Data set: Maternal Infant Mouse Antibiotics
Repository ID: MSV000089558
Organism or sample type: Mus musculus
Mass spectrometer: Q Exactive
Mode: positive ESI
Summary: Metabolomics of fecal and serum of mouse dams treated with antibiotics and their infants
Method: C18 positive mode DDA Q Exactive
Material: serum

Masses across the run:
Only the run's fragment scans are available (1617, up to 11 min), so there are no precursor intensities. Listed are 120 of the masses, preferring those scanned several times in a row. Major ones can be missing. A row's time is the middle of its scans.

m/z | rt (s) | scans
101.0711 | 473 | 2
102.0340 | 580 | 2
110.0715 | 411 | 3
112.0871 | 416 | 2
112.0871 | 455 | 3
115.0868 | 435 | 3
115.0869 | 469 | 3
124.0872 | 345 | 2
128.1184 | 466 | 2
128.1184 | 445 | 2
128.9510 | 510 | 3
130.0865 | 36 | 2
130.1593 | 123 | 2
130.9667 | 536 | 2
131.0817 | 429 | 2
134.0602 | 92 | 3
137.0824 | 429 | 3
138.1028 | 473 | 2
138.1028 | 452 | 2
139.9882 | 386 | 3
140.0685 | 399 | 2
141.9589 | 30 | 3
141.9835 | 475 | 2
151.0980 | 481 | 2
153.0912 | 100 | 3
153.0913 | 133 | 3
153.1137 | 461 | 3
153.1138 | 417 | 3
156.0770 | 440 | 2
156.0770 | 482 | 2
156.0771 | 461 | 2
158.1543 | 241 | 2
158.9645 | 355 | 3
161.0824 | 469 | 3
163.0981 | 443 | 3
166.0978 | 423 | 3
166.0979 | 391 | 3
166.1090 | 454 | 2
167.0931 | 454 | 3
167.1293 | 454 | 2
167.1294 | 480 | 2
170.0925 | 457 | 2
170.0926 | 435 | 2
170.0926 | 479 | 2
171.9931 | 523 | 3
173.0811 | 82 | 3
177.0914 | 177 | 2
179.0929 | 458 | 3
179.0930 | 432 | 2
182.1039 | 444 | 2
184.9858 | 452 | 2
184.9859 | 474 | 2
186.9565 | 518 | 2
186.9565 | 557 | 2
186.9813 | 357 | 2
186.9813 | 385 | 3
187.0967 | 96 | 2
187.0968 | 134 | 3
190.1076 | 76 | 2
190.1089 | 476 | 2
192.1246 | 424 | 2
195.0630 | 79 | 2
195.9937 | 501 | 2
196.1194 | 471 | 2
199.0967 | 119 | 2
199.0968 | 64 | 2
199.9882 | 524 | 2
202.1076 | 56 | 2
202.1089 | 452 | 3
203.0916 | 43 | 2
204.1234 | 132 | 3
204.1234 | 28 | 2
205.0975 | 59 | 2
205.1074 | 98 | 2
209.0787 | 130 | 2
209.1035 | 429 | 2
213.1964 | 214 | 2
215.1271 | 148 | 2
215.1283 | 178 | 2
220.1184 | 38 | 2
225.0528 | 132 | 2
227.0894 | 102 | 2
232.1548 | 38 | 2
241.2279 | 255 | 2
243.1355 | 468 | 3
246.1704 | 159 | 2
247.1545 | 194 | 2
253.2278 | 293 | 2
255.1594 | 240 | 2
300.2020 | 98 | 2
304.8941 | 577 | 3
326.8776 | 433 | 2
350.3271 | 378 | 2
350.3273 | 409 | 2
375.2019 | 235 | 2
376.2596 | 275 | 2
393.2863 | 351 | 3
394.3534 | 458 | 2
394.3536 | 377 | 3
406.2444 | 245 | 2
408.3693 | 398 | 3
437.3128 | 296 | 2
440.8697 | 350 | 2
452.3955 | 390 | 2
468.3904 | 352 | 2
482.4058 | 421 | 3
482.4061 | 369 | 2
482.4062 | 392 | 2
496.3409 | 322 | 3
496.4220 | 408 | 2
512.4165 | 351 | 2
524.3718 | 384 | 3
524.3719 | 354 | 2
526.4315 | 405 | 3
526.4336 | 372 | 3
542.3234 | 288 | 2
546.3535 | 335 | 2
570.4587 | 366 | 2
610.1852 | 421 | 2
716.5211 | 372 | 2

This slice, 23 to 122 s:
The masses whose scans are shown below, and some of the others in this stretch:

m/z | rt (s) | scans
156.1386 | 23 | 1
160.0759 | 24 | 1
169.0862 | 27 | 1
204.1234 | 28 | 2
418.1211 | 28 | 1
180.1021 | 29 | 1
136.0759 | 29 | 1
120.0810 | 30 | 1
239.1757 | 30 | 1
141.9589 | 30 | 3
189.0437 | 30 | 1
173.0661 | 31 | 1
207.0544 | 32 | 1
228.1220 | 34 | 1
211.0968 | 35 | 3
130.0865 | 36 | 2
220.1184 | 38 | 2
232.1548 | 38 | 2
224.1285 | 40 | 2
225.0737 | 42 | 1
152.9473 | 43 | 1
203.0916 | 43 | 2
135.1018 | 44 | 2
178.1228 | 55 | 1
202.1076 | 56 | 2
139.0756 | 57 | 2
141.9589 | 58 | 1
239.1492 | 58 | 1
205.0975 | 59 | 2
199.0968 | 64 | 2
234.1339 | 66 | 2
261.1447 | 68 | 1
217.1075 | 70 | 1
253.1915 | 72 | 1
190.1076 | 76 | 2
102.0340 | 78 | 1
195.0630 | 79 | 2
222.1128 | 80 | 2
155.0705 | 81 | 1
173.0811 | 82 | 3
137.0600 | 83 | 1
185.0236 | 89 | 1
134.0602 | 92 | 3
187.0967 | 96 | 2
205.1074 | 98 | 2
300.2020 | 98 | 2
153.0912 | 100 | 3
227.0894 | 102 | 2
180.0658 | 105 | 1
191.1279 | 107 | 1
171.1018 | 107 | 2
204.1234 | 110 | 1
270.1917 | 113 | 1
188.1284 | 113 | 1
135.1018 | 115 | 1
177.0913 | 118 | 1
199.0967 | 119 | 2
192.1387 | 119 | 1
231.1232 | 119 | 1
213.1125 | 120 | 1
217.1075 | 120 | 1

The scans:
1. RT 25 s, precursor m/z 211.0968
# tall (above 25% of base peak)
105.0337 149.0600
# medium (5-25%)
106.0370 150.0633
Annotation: Likely formula C11H14O4 ([M+H]+, ion C11H15O4+). Likely class: Benzene and substituted derivatives.
Ranked candidates for C11H14O4 [M+H]+:
- 2-(2-Hydroxyethoxy)ethyl benzoate, O=C(OCCOCCO)c1ccccc1 57%
- not listed 43%
Peak assignments:
- 105.0337 C7H5O+
- 149.0600 C9H9O2+

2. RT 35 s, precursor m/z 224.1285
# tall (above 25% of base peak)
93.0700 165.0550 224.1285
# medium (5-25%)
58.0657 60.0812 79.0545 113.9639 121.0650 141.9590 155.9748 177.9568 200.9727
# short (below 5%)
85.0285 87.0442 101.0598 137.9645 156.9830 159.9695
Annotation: Ion formula C12H18NO3+; adduct and structure open.
Peak assignments:
- 58.0657 C3H8N+
- 60.0812 C3H10N+
- 79.0545 C6H7+
- 85.0285 C4H5O2+
- 87.0442 C4H7O2+
- 93.0700 C7H9+
- 101.0598 C5H9O2+
- 121.0650 C8H9O+
- 165.0550 C9H9O3+
- 224.1285 C12H18NO3+ (precursor)

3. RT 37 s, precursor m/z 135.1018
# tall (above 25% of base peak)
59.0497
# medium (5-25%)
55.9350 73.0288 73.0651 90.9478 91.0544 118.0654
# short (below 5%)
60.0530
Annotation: Likely formula C6H14O3 ([M+H]+, ion C6H15O3+).
Ranked candidates for C6H14O3 [M+H]+:
- Diglyme, COCCOCCOC 44%
- poly(propylene glycol) macromolecule, CC(O)COC(C)CO 4%
- not listed 52%
Peak assignments:
- 59.0497 C3H7O+
- 73.0288 C3H5O2+
- 73.0651 C4H9O+

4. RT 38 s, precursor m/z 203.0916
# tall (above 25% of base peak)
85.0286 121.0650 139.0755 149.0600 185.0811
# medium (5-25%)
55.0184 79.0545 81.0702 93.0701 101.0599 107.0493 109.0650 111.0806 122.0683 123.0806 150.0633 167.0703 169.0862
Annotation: Ion formula C9H15O5+; adduct and structure open.
Peak assignments:
- 55.0184 C3H3O+
- 79.0545 C6H7+
- 81.0702 C6H9+
- 85.0286 C4H5O2+
- 93.0701 C7H9+
- 101.0599 C5H9O2+
- 107.0493 C7H7O+
- 109.0650 C7H9O+
- 111.0806 C7H11O+
- 121.0650 C8H9O+
- 123.0806 C8H11O+
- 139.0755 C8H11O2+
- 149.0600 C9H9O2+
- 167.0703 C9H11O3+
- 185.0811 C9H13O4+

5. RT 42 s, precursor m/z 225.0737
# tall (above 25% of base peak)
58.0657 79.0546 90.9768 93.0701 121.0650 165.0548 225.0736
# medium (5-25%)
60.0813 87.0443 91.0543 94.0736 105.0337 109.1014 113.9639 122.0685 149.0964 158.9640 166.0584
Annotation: Ion formula C9H14NaO5+; adduct and structure open. Another ion of the same compound would help confirm this.
Peak assignments:
- 79.0546 C6H7+
- 87.0443 C4H7O2+
- 91.0543 C7H7+
- 93.0701 C7H9+
- 105.0337 C7H5O+
- 121.0650 C8H9O+
- 165.0548 C9H9O3+
- 225.0736 C9H14NaO5+ (precursor)

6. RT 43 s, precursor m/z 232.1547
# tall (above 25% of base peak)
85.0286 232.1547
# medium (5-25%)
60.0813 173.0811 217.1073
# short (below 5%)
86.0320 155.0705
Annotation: C11H21NO4, seen as [M+H]+: CAR 4:0. Compound class: acylcarnitine.
Peak assignments:
- 60.0813 C3H10N+
- 85.0286 C4H5O2+
- 173.0811 C8H13O4+
- 232.1547 C11H22NO4+ (precursor)

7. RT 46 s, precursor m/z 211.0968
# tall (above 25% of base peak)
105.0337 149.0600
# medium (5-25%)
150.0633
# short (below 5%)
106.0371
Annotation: Likely formula C11H14O4 ([M+H]+, ion C11H15O4+). Likely class: Benzene and substituted derivatives.
Ranked candidates for C11H14O4 [M+H]+:
- 2-(2-Hydroxyethoxy)ethyl benzoate, O=C(OCCOCCO)c1ccccc1 57%
- not listed 43%
Peak assignments:
- 105.0337 C7H5O+
- 149.0600 C9H9O2+

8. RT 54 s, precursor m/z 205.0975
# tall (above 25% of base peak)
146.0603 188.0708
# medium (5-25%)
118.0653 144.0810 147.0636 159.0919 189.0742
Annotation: Tryptophan, C11H12N2O2, [M+H]+, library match (level 2). SMILES NC(Cc1c[nH]c2ccccc12)C(=O)O The isomer O=C(O)CNCc1c[nH]c2ccccc12 fits about as well. Class: Organoheterocyclic compounds > Indoles and derivatives.
Peak assignments:
- 118.0653 C8H8N+
- 144.0810 C10H10N+
- 146.0603 C9H8NO+
- 159.0919 C10H11N2+
- 188.0708 C11H10NO2+

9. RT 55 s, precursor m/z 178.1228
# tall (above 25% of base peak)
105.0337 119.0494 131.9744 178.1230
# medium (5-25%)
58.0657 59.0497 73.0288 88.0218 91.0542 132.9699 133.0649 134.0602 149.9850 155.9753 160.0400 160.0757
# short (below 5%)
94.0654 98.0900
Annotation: Ion formula C11H16NO+; adduct and structure open.
Peak assignments:
- 58.0657 C3H8N+
- 59.0497 C3H7O+
- 91.0542 C7H7+
- 94.0654 C6H8N+
- 105.0337 C7H5O+
- 119.0494 C8H7O+
- 133.0649 C9H9O+
- 134.0602 C8H8NO+
- 178.1230 C11H16NO+ (precursor)

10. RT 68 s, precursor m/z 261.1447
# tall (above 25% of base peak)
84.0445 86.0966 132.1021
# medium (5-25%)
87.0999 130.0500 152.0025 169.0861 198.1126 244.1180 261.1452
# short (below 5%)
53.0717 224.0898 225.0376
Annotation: Neutral formula C11H20N2O5 ([M+H]+); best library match gamma-Glutamylleucine, SMILES CC(C)CC(N=C(O)CCC(N)C(=O)O)C(=O)O. Stereochemistry is not determined.
Peak assignments:
- 84.0445 C4H6NO+
- 86.0966 C5H12N+
- 130.0500 C5H8NO3+
- 132.1021 C6H14NO2+
- 169.0861 C9H13O3+
- 198.1126 C10H16NO3+
- 244.1180 C11H18NO5+
- 261.1452 C11H21N2O5+ (precursor)

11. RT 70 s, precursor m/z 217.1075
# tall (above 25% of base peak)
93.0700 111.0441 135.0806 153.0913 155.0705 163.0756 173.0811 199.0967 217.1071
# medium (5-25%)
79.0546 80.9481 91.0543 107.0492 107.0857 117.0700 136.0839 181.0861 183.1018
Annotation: Ion formula C10H17O5+; adduct and structure open.
Peak assignments:
- 79.0546 C6H7+
- 91.0543 C7H7+
- 93.0700 C7H9+
- 107.0492 C7H7O+
- 107.0857 C8H11+
- 111.0441 C6H7O2+
- 117.0700 C9H9+
- 135.0806 C9H11O+
- 153.0913 C9H13O2+
- 155.0705 C8H11O3+
- 163.0756 C10H11O2+
- 173.0811 C8H13O4+
- 181.0861 C10H13O3+
- 199.0967 C10H15O4+
- 217.1071 C10H17O5+ (precursor)

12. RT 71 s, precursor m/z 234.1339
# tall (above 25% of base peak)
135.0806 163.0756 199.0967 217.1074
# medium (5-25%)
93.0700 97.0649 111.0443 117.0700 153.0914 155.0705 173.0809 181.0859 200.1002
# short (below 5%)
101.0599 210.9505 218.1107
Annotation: Ion formula C10H20NO5+; adduct and structure open.
Peak assignments:
- 93.0700 C7H9+
- 97.0649 C6H9O+
- 101.0599 C5H9O2+
- 111.0443 C6H7O2+
- 117.0700 C9H9+
- 135.0806 C9H11O+
- 153.0914 C9H13O2+
- 155.0705 C8H11O3+
- 163.0756 C10H11O2+
- 173.0809 C8H13O4+
- 181.0859 C10H13O3+
- 199.0967 C10H15O4+
- 217.1074 C10H17O5+

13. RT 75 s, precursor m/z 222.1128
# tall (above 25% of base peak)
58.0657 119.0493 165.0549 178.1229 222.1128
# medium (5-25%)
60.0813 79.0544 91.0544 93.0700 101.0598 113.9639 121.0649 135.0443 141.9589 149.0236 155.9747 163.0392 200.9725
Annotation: Ion formula C12H16NO3+; adduct and structure open.
Peak assignments:
- 58.0657 C3H8N+
- 60.0813 C3H10N+
- 79.0544 C6H7+
- 91.0544 C7H7+
- 93.0700 C7H9+
- 101.0598 C5H9O2+
- 119.0493 C8H7O+
- 121.0649 C8H9O+
- 135.0443 C8H7O2+
- 149.0236 C8H5O3+
- 163.0392 C9H7O3+
- 165.0549 C9H9O3+
- 178.1229 C11H16NO+
- 222.1128 C12H16NO3+ (precursor)

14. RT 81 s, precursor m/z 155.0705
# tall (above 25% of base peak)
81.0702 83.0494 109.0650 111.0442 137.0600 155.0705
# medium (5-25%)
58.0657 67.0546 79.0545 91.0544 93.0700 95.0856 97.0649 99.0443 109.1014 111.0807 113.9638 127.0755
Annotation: Ion formula C8H11O3+; adduct and structure open.
Peak assignments:
- 67.0546 C5H7+
- 79.0545 C6H7+
- 81.0702 C6H9+
- 83.0494 C5H7O+
- 91.0544 C7H7+
- 93.0700 C7H9+
- 97.0649 C6H9O+
- 99.0443 C5H7O2+
- 109.0650 C7H9O+
- 111.0442 C6H7O2+
- 111.0807 C7H11O+
- 127.0755 C7H11O2+
- 137.0600 C8H9O2+
- 155.0705 C8H11O3+ (precursor)

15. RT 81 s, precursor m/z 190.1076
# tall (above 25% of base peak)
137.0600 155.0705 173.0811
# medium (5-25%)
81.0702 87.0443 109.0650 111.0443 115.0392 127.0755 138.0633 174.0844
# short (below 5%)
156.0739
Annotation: Ion formula C8H16NO4+; adduct and structure open.
Peak assignments:
- 81.0702 C6H9+
- 87.0443 C4H7O2+
- 109.0650 C7H9O+
- 111.0443 C6H7O2+
- 115.0392 C5H7O3+
- 127.0755 C7H11O2+
- 137.0600 C8H9O2+
- 155.0705 C8H11O3+
- 173.0811 C8H13O4+

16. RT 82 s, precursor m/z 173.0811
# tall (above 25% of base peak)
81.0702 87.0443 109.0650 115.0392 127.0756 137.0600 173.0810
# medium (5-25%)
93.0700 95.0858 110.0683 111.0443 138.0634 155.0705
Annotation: Ion formula C8H13O4+; adduct and structure open.
Peak assignments:
- 81.0702 C6H9+
- 87.0443 C4H7O2+
- 93.0700 C7H9+
- 95.0858 C7H11+
- 109.0650 C7H9O+
- 111.0443 C6H7O2+
- 115.0392 C5H7O3+
- 127.0756 C7H11O2+
- 137.0600 C8H9O2+
- 155.0705 C8H11O3+
- 173.0810 C8H13O4+ (precursor)

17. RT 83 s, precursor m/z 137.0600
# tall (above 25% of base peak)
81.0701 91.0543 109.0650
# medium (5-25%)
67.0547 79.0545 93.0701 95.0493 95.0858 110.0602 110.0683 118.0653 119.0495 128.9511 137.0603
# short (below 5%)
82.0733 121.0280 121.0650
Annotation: Ion formula C8H9O2+; adduct and structure open.
Peak assignments:
- 67.0547 C5H7+
- 79.0545 C6H7+
- 81.0701 C6H9+
- 91.0543 C7H7+
- 93.0701 C7H9+
- 95.0493 C6H7O+
- 109.0650 C7H9O+
- 119.0495 C8H7O+
- 121.0280 C7H5O2+
- 137.0603 C8H9O2+ (precursor)

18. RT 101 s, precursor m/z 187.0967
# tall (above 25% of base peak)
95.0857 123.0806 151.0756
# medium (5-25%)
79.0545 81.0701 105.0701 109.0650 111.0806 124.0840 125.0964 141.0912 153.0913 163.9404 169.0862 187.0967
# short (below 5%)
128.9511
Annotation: Ion formula C9H15O4+; adduct and structure open.
Peak assignments:
- 79.0545 C6H7+
- 81.0701 C6H9+
- 95.0857 C7H11+
- 105.0701 C8H9+
- 109.0650 C7H9O+
- 111.0806 C7H11O+
- 123.0806 C8H11O+
- 125.0964 C8H13O+
- 141.0912 C8H13O2+
- 151.0756 C9H11O2+
- 169.0862 C9H13O3+
- 187.0967 C9H15O4+ (precursor)

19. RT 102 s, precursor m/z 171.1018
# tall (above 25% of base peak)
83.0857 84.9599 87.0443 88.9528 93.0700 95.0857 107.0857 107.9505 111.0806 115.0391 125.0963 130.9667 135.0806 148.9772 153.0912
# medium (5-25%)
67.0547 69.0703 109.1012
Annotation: Ion formula C9H15O3+; adduct and structure open.
Peak assignments:
- 67.0547 C5H7+
- 69.0703 C5H9+
- 83.0857 C6H11+
- 87.0443 C4H7O2+
- 93.0700 C7H9+
- 95.0857 C7H11+
- 107.0857 C8H11+
- 109.1012 C8H13+
- 111.0806 C7H11O+
- 115.0391 C5H7O3+
- 125.0963 C8H13O+
- 135.0806 C9H11O+
- 153.0912 C9H13O2+

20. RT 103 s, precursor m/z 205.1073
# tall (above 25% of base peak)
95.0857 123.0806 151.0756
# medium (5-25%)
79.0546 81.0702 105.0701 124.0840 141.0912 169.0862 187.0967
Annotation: Likely formula C9H16O5 ([M+H]+, ion C9H17O5+).
Peak assignments:
- 79.0546 C6H7+
- 81.0702 C6H9+
- 95.0857 C7H11+
- 105.0701 C8H9+
- 123.0806 C8H11O+
- 141.0912 C8H13O2+
- 151.0756 C9H11O2+
- 169.0862 C9H13O3+
- 187.0967 C9H15O4+

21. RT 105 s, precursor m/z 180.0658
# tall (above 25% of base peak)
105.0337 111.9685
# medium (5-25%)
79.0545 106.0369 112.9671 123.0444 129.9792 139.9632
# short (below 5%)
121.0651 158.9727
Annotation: Ion formula C9H10NO3+; adduct and structure open. Likely class: Benzene and substituted derivatives.
Peak assignments:
- 79.0545 C6H7+
- 105.0337 C7H5O+
- 121.0651 C8H9O+
- 123.0444 C7H7O2+

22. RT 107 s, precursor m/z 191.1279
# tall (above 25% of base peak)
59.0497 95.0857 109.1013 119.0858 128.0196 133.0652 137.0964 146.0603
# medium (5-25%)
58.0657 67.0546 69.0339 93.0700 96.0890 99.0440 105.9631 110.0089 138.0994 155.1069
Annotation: Likely formula C9H18O4 ([M+H]+, ion C9H19O4+).
Peak assignments:
- 59.0497 C3H7O+
- 67.0546 C5H7+
- 69.0339 C4H5O+
- 93.0700 C7H9+
- 95.0857 C7H11+
- 99.0440 C5H7O2+
- 109.1013 C8H13+
- 119.0858 C9H11+
- 137.0964 C9H13O+
- 155.1069 C9H15O2+

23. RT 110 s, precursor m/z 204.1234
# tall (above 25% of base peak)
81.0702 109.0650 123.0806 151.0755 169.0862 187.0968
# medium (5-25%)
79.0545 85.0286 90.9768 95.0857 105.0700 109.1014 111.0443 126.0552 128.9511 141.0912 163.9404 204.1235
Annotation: Ion formula C9H18NO4+; adduct and structure open.
Peak assignments:
- 79.0545 C6H7+
- 81.0702 C6H9+
- 85.0286 C4H5O2+
- 95.0857 C7H11+
- 105.0700 C8H9+
- 109.0650 C7H9O+
- 109.1014 C8H13+
- 111.0443 C6H7O2+
- 123.0806 C8H11O+
- 141.0912 C8H13O2+
- 151.0755 C9H11O2+
- 169.0862 C9H13O3+
- 187.0968 C9H15O4+
- 204.1235 C9H18NO4+ (precursor)

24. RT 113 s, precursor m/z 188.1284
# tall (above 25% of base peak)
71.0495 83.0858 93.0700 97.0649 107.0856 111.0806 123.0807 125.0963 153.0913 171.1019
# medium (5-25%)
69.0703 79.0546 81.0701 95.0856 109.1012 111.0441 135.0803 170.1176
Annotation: Ion formula C9H18NO3+; adduct and structure open.
Peak assignments:
- 69.0703 C5H9+
- 71.0495 C4H7O+
- 79.0546 C6H7+
- 81.0701 C6H9+
- 83.0858 C6H11+
- 93.0700 C7H9+
- 95.0856 C7H11+
- 97.0649 C6H9O+
- 107.0856 C8H11+
- 109.1012 C8H13+
- 111.0441 C6H7O2+
- 111.0806 C7H11O+
- 123.0807 C8H11O+
- 125.0963 C8H13O+
- 135.0803 C9H11O+
- 153.0913 C9H13O2+
- 170.1176 C9H16NO2+
- 171.1019 C9H15O3+

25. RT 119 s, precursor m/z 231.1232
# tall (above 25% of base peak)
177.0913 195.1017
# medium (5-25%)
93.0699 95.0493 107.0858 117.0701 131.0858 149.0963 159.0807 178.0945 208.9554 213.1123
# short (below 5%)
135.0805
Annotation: Likely formula C11H18O5 ([M+H]+, ion C11H19O5+).
Peak assignments:
- 93.0699 C7H9+
- 95.0493 C6H7O+
- 107.0858 C8H11+
- 117.0701 C9H9+
- 131.0858 C10H11+
- 135.0805 C9H11O+
- 149.0963 C10H13O+
- 159.0807 C11H11O+
- 177.0913 C11H13O2+
- 195.1017 C11H15O3+
- 213.1123 C11H17O4+

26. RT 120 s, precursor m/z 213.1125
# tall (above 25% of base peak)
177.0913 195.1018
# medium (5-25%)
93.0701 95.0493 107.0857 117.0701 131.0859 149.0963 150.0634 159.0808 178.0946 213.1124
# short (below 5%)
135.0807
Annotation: Comes out with scan 25, and the two masses fit one molecule, C11H18O5, as [M+H]+ there and [M+H-H2O]+ here. So this ion is probably C11H17O4+.
Peak assignments:
- 93.0701 C7H9+
- 95.0493 C6H7O+
- 107.0857 C8H11+
- 117.0701 C9H9+
- 131.0859 C10H11+
- 135.0807 C9H11O+
- 149.0963 C10H13O+
- 159.0808 C11H11O+
- 177.0913 C11H13O2+
- 195.1018 C11H15O3+
- 213.1124 C11H17O4+ (precursor)

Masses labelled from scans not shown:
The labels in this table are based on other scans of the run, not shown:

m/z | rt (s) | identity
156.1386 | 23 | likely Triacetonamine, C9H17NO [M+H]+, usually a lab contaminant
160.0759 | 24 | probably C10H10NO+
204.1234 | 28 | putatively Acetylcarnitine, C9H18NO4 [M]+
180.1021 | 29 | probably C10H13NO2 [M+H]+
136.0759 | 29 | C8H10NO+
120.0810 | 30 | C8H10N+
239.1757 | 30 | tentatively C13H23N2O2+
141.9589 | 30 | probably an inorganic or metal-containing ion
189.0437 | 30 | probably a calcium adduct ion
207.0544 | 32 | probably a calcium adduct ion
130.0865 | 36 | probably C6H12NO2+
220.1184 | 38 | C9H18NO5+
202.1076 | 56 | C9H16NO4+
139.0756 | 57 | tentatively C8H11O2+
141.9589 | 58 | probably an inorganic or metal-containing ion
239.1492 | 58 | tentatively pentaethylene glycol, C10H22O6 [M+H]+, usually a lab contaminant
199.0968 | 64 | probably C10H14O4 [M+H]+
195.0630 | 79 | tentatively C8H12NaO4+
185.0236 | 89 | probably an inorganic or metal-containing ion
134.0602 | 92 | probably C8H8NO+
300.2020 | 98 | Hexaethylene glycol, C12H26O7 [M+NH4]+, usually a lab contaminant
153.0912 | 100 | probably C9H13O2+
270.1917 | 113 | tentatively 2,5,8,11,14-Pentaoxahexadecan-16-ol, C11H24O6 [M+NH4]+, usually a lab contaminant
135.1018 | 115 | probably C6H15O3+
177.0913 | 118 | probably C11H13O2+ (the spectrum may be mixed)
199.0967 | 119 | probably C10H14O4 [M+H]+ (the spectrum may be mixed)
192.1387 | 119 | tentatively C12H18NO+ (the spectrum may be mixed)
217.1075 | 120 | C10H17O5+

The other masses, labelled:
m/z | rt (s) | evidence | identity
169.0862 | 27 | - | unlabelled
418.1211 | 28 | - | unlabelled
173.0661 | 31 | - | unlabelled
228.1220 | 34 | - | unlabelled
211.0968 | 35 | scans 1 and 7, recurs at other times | probably C11H14O4 [M+H]+ (perhaps background, or a peak's tail)
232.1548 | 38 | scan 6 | putatively CAR 4:0, C11H21NO4 [M+H]+
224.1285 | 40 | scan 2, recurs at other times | C12H18NO3+ (perhaps background, or a peak's tail)
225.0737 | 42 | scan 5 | probably C9H14NaO5+
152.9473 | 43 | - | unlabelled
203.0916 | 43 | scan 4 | C9H15O5+
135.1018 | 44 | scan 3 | probably C6H14O3 [M+H]+
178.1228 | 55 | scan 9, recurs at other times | C11H16NO+ (perhaps background, or a peak's tail)
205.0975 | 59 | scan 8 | putatively Tryptophan or an isomer, C11H12N2O2 [M+H]+
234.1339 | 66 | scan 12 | C10H20NO5+
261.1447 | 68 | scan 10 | putatively gamma-Glutamylleucine or an isomer, C11H20N2O5 [M+H]+
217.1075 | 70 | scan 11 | C10H17O5+
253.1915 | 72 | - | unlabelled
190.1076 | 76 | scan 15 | C8H16NO4+
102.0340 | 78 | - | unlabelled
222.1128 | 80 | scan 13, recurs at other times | C12H16NO3+ (perhaps background, or a peak's tail)
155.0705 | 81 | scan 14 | C8H11O3+
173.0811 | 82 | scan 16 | C8H13O4+
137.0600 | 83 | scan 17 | C8H9O2+
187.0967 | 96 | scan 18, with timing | probably [M+H-H2O]+ of the molecule that gives 205.1074 (C9H16O5)
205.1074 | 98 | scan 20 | probably C9H16O5 [M+H]+
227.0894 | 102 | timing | probably [M+Na]+ of the molecule that gives 205.1074 (C9H16O5)
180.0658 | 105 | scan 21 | C9H10NO3+
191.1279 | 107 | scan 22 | probably C9H18O4 [M+H]+
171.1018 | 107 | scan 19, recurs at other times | C9H15O3+ (perhaps background, or a peak's tail)
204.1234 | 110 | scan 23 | C9H18NO4+
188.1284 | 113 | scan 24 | C9H18NO3+
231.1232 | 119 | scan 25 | probably C11H18O5 [M+H]+
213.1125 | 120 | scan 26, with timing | probably [M+H-H2O]+ of the molecule that gives 231.1232 (C11H18O5)

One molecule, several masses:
- At 98 s, 3 masses probably come from one molecule, C9H16O5: 205.1074 [M+H]+, 227.0894 [M+Na]+ and 187.0967 [M+H-H2O]+.
- At 119 s, 2 masses probably come from one molecule, C11H18O5: 231.1232 [M+H]+ and 213.1125 [M+H-H2O]+.